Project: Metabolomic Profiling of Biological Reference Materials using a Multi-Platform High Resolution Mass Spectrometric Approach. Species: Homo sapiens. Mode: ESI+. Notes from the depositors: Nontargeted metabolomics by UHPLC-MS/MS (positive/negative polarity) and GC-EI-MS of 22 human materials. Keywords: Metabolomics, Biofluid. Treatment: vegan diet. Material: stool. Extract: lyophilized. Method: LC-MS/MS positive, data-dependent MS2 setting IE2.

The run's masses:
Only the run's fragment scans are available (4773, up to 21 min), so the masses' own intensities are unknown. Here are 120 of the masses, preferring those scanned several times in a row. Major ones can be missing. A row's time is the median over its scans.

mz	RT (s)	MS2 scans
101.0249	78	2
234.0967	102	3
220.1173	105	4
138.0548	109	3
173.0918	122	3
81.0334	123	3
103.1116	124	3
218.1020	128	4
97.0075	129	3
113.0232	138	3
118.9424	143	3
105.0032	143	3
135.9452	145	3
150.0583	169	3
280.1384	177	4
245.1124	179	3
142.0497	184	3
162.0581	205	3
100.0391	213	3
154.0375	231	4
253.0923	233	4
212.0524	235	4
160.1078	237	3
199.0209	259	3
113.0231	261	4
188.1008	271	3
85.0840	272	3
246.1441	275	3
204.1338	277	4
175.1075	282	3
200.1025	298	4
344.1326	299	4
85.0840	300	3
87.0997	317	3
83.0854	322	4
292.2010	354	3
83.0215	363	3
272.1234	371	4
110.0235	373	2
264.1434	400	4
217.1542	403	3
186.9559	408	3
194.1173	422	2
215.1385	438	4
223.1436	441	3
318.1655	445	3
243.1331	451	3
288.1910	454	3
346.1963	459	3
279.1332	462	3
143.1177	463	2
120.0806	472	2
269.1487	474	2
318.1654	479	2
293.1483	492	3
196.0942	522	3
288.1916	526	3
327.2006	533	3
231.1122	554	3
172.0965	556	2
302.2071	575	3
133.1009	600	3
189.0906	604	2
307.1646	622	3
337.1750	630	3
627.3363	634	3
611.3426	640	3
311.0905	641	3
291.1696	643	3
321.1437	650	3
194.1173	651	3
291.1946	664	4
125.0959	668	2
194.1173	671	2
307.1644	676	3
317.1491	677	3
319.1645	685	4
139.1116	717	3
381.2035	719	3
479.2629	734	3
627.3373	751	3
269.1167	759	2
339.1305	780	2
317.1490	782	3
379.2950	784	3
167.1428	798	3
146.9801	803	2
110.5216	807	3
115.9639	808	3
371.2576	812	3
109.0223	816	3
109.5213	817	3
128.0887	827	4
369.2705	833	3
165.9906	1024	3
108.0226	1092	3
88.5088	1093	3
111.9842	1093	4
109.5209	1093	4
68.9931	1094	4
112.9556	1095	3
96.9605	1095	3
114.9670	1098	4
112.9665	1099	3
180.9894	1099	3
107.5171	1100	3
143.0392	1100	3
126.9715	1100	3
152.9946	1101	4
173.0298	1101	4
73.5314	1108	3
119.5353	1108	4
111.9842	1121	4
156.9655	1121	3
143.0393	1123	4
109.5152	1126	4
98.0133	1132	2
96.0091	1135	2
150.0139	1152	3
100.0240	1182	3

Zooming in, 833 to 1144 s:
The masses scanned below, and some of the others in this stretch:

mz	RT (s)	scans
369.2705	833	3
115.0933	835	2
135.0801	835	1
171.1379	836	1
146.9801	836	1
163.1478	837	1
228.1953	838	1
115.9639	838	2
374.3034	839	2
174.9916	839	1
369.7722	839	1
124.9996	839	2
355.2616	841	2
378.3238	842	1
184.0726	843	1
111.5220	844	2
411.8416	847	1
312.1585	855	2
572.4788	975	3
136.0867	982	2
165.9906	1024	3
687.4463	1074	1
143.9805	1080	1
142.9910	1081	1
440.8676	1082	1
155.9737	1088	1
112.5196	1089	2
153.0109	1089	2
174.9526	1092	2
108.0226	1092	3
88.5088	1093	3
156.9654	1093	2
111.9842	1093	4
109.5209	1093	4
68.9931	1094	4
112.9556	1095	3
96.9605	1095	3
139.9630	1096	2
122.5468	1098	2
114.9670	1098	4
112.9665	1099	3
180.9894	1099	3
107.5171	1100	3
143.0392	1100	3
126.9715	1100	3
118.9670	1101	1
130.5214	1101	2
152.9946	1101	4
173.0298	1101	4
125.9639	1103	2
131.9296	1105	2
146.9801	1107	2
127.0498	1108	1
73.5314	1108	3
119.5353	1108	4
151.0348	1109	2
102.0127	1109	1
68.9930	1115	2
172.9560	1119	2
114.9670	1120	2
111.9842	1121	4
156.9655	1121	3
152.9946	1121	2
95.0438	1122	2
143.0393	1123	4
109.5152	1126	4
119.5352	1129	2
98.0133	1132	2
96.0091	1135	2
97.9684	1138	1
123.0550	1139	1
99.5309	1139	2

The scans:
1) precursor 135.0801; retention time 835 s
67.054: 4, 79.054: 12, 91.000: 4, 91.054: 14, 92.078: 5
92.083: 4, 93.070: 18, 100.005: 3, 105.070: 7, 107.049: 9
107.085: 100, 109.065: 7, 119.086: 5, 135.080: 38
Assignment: Ion C9H11O+, likely [M+H]+ of C9H10O; structure open.
Annotated peaks: 135.080: C9H11O+ (precursor); 109.065: C7H9O+ (C2H2 lost); 107.085: C8H11+ (CO lost); 107.049: C7H7O+ (C2H4 lost); 105.070: C8H9+ (CH2O lost); 93.070: C7H9+ (C2H2O lost); 91.054: C7H7+ (C2H4O lost); 79.054: C6H7+ (C3H4O lost)
Chance of each structure for C9H10O [M+H]+: 3,4-Dimethylbenzaldehyde, Cc1ccc(C=O)cc1C 15%; 2,4-Dimethylbenzaldehyde, Cc1ccc(C=O)c(C)c1 7%; 3,5-Dimethylbenzaldehyde, Cc1cc(C)cc(C=O)c1 4%; not listed 74%

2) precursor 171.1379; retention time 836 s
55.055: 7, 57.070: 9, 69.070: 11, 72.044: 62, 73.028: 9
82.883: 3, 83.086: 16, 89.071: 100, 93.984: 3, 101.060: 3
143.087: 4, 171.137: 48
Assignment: Ion C10H19O2+, likely [M+H]+ of C10H18O2; structure open.

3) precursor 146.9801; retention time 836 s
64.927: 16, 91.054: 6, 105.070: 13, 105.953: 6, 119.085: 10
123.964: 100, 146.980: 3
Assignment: No confident formula. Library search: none.

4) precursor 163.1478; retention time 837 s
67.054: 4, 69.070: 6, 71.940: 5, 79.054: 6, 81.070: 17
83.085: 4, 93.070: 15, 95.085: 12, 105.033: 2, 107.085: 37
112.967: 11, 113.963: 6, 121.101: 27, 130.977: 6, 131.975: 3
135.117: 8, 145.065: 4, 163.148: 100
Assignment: Composition C12H19+; not identified further.
Annotated peaks: 163.148: C12H19+ (precursor); 135.117: C10H15+ (C2H4 lost); 121.101: C9H13+ (C3H6 lost); 107.085: C8H11+ (C4H8 lost); 95.085: C7H11+ (C5H8 lost); 93.070: C7H9+ (C5H10 lost); 83.085: C6H11+ (C6H8 lost); 81.070: C6H9+ (C6H10 lost); 79.054: C6H7+ (C6H12 lost); 69.070: C5H9+ (C7H10 lost); 67.054: C5H7+ (C7H12 lost)

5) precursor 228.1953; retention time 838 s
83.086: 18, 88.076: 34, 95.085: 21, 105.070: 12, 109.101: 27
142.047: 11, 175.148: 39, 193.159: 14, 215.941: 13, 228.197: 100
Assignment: Composition C13H26NO2+; not identified further.
Annotated peaks: 228.197: C13H26NO2+ (precursor); 193.159: C13H21O+ (H2O + NH3 lost); 175.148: C13H19+ (2 H2O + NH3 lost); 109.101: C8H13+; 105.070: C8H9+; 95.085: C7H11+; 83.086: C6H11+

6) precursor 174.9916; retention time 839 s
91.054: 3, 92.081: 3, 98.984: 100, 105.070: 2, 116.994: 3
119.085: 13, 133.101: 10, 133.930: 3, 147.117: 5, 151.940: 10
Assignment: Reads as inorganic or metal-containing ion.

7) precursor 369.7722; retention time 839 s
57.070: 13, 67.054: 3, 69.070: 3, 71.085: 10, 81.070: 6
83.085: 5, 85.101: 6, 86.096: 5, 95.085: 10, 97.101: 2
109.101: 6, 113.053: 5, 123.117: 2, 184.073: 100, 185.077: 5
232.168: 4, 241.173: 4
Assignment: Fragments with one fitting formula: 109.101 C8H13+, 95.085 C7H11+, 85.101 C6H13+, 81.070 C6H9+, 71.085 C5H11+, 57.070 C4H9+. No confident formula. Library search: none.

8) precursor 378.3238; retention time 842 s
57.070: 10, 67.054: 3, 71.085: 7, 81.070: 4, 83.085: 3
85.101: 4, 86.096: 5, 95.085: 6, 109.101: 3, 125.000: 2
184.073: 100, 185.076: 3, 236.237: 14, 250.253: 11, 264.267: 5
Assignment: Fragments with one fitting formula: 95.085 C7H11+, 86.096 C5H12N+, 71.085 C5H11+, 57.070 C4H9+. No confident formula. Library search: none.

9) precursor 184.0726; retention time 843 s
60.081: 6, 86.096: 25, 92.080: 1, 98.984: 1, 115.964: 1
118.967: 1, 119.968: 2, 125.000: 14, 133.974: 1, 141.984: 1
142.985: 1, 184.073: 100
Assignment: Best structure, with high confidence: Phosphocholine, C[N+](C)(C)CCOP(=O)([O-])O (C5H15NO4P, [M]+).
Annotated peaks: 184.073: C5H15NO4P+ (precursor); 125.000: C2H6O4P+ (C3H9N lost); 86.096: C5H12N+ (H3PO4 lost); 60.081: C3H10N+ protonated trimethylamine
Chance of each structure for C5H14NO4P [M]+: Phosphocholine, C[N+](C)(C)CCOP(=O)([O-])O 95%; not listed 5%

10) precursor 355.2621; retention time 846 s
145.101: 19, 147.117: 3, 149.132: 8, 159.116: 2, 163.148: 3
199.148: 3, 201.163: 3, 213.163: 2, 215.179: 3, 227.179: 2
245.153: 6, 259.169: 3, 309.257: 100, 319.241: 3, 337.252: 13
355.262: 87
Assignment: Composition C24H35O2+; not identified further.
Annotated peaks: 355.262: C24H35O2+ (precursor); 337.252: C24H33O+ (H2O lost); 309.257: C23H33+ (CH2O2 lost); 245.153: C16H21O2+; 149.132: C11H17+; 145.101: C11H13+

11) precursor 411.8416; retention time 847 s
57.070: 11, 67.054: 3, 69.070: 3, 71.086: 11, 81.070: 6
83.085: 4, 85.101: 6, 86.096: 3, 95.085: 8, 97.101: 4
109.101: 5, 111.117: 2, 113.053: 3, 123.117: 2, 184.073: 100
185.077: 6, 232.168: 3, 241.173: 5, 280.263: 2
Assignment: Fragments with one fitting formula: 95.085 C7H11+, 85.101 C6H13+, 81.070 C6H9+, 71.086 C5H11+, 57.070 C4H9+. No confident formula. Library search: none.

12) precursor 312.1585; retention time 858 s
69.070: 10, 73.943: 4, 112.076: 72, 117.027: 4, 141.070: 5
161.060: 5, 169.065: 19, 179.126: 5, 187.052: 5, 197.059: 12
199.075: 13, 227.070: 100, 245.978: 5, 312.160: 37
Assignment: [M+H]+ of C19H21NO3; best candidate, uncertain: Piperettine, O=C(C=CC=CC=Cc1ccc2c(c1)OCO2)N1CCCCC1.
Annotated peaks: 312.160: C19H22NO3+ (precursor); 227.070: C14H11O3+ (C5H11N lost); 199.075: C13H11O2+; 197.059: C13H9O2+; 169.065: C12H9O+; 161.060: C10H9O2+; 141.070: C11H9+; 112.076: C6H10NO+; 69.070: C5H9+
Chance of each structure for C19H21NO3 [M+H]+: Piperettine, O=C(C=CC=CC=Cc1ccc2c(c1)OCO2)N1CCCCC1 70%; not listed 30%

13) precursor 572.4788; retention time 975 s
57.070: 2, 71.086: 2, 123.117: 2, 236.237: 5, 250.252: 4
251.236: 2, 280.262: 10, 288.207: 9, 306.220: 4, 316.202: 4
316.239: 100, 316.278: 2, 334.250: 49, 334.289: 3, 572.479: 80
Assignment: Tentative formulas, best first: C33H67NO4P+, score 0.34. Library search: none.

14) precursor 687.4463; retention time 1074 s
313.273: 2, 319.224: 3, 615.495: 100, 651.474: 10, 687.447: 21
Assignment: Tentative formulas, best first: C34H69KN2O7P+, score 0.17. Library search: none.

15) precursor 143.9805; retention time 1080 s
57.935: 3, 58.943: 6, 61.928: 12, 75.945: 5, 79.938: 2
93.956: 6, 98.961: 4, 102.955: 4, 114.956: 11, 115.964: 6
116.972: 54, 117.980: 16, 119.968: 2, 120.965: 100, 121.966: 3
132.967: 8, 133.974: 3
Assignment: Reads as inorganic or metal-containing ion.

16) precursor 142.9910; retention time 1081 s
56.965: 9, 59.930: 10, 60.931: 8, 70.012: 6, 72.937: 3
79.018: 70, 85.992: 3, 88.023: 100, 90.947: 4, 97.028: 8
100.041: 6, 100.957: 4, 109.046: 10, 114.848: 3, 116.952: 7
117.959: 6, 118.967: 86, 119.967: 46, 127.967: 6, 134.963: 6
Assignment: Fragments with one fitting formula: 79.018 C5H3O+. No confident formula. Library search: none.

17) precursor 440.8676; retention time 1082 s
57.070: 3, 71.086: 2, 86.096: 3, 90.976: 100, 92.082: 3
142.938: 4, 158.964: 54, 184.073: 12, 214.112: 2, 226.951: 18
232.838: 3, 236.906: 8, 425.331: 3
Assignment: Reads as inorganic or metal-containing ion.

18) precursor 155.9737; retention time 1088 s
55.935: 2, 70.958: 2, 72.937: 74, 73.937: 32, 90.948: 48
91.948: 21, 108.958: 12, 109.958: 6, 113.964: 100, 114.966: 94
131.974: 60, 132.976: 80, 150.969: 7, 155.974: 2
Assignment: Reads as inorganic or metal-containing ion.

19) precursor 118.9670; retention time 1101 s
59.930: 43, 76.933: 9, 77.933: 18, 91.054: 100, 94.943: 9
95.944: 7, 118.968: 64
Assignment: Reads as inorganic or metal-containing ion.

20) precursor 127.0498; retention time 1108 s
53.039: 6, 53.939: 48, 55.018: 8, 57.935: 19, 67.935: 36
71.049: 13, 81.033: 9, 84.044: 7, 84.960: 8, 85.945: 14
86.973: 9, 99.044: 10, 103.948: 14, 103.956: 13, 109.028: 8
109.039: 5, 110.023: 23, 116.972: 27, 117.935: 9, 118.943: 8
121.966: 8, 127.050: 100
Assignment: Ion C5H7N2O2+, likely [M+H]+ of C5H6N2O2; structure open.

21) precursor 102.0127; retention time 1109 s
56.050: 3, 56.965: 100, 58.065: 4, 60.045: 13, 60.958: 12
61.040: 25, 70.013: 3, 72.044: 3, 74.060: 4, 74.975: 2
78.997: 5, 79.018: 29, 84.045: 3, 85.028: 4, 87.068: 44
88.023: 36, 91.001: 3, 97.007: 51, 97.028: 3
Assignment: No confident formula. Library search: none.

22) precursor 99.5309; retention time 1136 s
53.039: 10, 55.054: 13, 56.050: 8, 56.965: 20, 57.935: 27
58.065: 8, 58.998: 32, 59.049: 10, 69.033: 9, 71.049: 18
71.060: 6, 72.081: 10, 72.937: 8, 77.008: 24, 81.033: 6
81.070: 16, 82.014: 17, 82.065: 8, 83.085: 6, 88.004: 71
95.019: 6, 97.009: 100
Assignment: No confident formula. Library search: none.

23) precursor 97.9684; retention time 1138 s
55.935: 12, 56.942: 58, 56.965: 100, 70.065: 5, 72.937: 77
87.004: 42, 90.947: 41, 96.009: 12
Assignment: Reads as inorganic or metal-containing ion.

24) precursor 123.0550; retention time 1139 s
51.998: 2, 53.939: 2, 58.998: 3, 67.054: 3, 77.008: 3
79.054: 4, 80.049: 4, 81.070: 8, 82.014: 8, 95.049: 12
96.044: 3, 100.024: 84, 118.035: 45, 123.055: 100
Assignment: Best ion formula, uncertain: C6H7N2O+. Some main peaks are unassigned, so the spectrum may be mixed.

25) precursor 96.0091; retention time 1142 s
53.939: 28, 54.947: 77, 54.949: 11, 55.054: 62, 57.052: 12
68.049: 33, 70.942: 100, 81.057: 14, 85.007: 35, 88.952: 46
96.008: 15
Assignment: No confident formula. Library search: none.

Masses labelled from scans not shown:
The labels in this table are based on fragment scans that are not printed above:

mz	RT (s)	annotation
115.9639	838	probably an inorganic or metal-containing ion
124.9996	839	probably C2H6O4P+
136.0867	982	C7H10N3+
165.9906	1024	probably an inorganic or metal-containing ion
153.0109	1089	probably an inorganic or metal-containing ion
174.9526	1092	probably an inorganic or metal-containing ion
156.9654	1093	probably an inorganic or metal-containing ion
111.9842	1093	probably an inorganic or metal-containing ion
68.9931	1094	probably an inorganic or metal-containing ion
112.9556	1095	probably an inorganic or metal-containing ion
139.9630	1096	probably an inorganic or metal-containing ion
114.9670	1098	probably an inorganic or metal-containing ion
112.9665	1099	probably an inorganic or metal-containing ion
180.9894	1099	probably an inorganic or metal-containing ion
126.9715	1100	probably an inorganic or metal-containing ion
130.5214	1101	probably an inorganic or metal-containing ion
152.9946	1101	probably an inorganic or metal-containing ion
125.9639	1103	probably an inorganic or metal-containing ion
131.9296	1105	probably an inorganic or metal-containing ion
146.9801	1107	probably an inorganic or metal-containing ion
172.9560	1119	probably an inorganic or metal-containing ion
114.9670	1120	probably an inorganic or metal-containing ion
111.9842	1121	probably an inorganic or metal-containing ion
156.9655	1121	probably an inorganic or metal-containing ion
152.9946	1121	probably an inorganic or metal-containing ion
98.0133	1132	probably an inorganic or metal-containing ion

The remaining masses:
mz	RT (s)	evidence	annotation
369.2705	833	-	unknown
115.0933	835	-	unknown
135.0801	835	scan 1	probably C9H10O [M+H]+
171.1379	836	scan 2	probably C10H18O2 [M+H]+
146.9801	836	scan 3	unknown
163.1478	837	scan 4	C12H19+
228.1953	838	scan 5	C13H26NO2+
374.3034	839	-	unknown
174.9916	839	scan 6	probably an inorganic or metal-containing ion
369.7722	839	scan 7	unknown
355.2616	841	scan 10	C24H35O2+
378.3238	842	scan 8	unknown
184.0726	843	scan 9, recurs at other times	Phosphocholine, C5H15NO4P [M]+ (perhaps background, or a peak's tail)
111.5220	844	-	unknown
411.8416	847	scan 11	unknown
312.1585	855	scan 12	tentatively Piperettine, C19H21NO3 [M+H]+
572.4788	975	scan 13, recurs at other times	unknown (perhaps background, or a peak's tail)
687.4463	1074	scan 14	unknown
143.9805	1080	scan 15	probably an inorganic or metal-containing ion
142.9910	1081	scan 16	unknown
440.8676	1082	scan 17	probably an inorganic or metal-containing ion
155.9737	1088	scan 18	probably an inorganic or metal-containing ion
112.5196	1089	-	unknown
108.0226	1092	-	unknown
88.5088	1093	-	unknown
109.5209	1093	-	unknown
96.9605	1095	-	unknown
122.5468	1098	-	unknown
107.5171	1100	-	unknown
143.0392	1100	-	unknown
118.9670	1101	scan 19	probably an inorganic or metal-containing ion
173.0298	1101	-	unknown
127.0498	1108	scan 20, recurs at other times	probably C5H6N2O2 [M+H]+ (perhaps background, or a peak's tail)
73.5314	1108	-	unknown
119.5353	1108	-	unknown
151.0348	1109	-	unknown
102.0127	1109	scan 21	unknown
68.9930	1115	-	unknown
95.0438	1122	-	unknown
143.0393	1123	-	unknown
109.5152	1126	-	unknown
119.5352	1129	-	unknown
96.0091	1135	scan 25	unknown
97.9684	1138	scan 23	probably an inorganic or metal-containing ion
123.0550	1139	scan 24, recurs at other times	tentatively C6H7N2O+ (the spectrum may be mixed) (perhaps background, or a peak's tail)
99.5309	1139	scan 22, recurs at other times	unknown (perhaps background, or a peak's tail)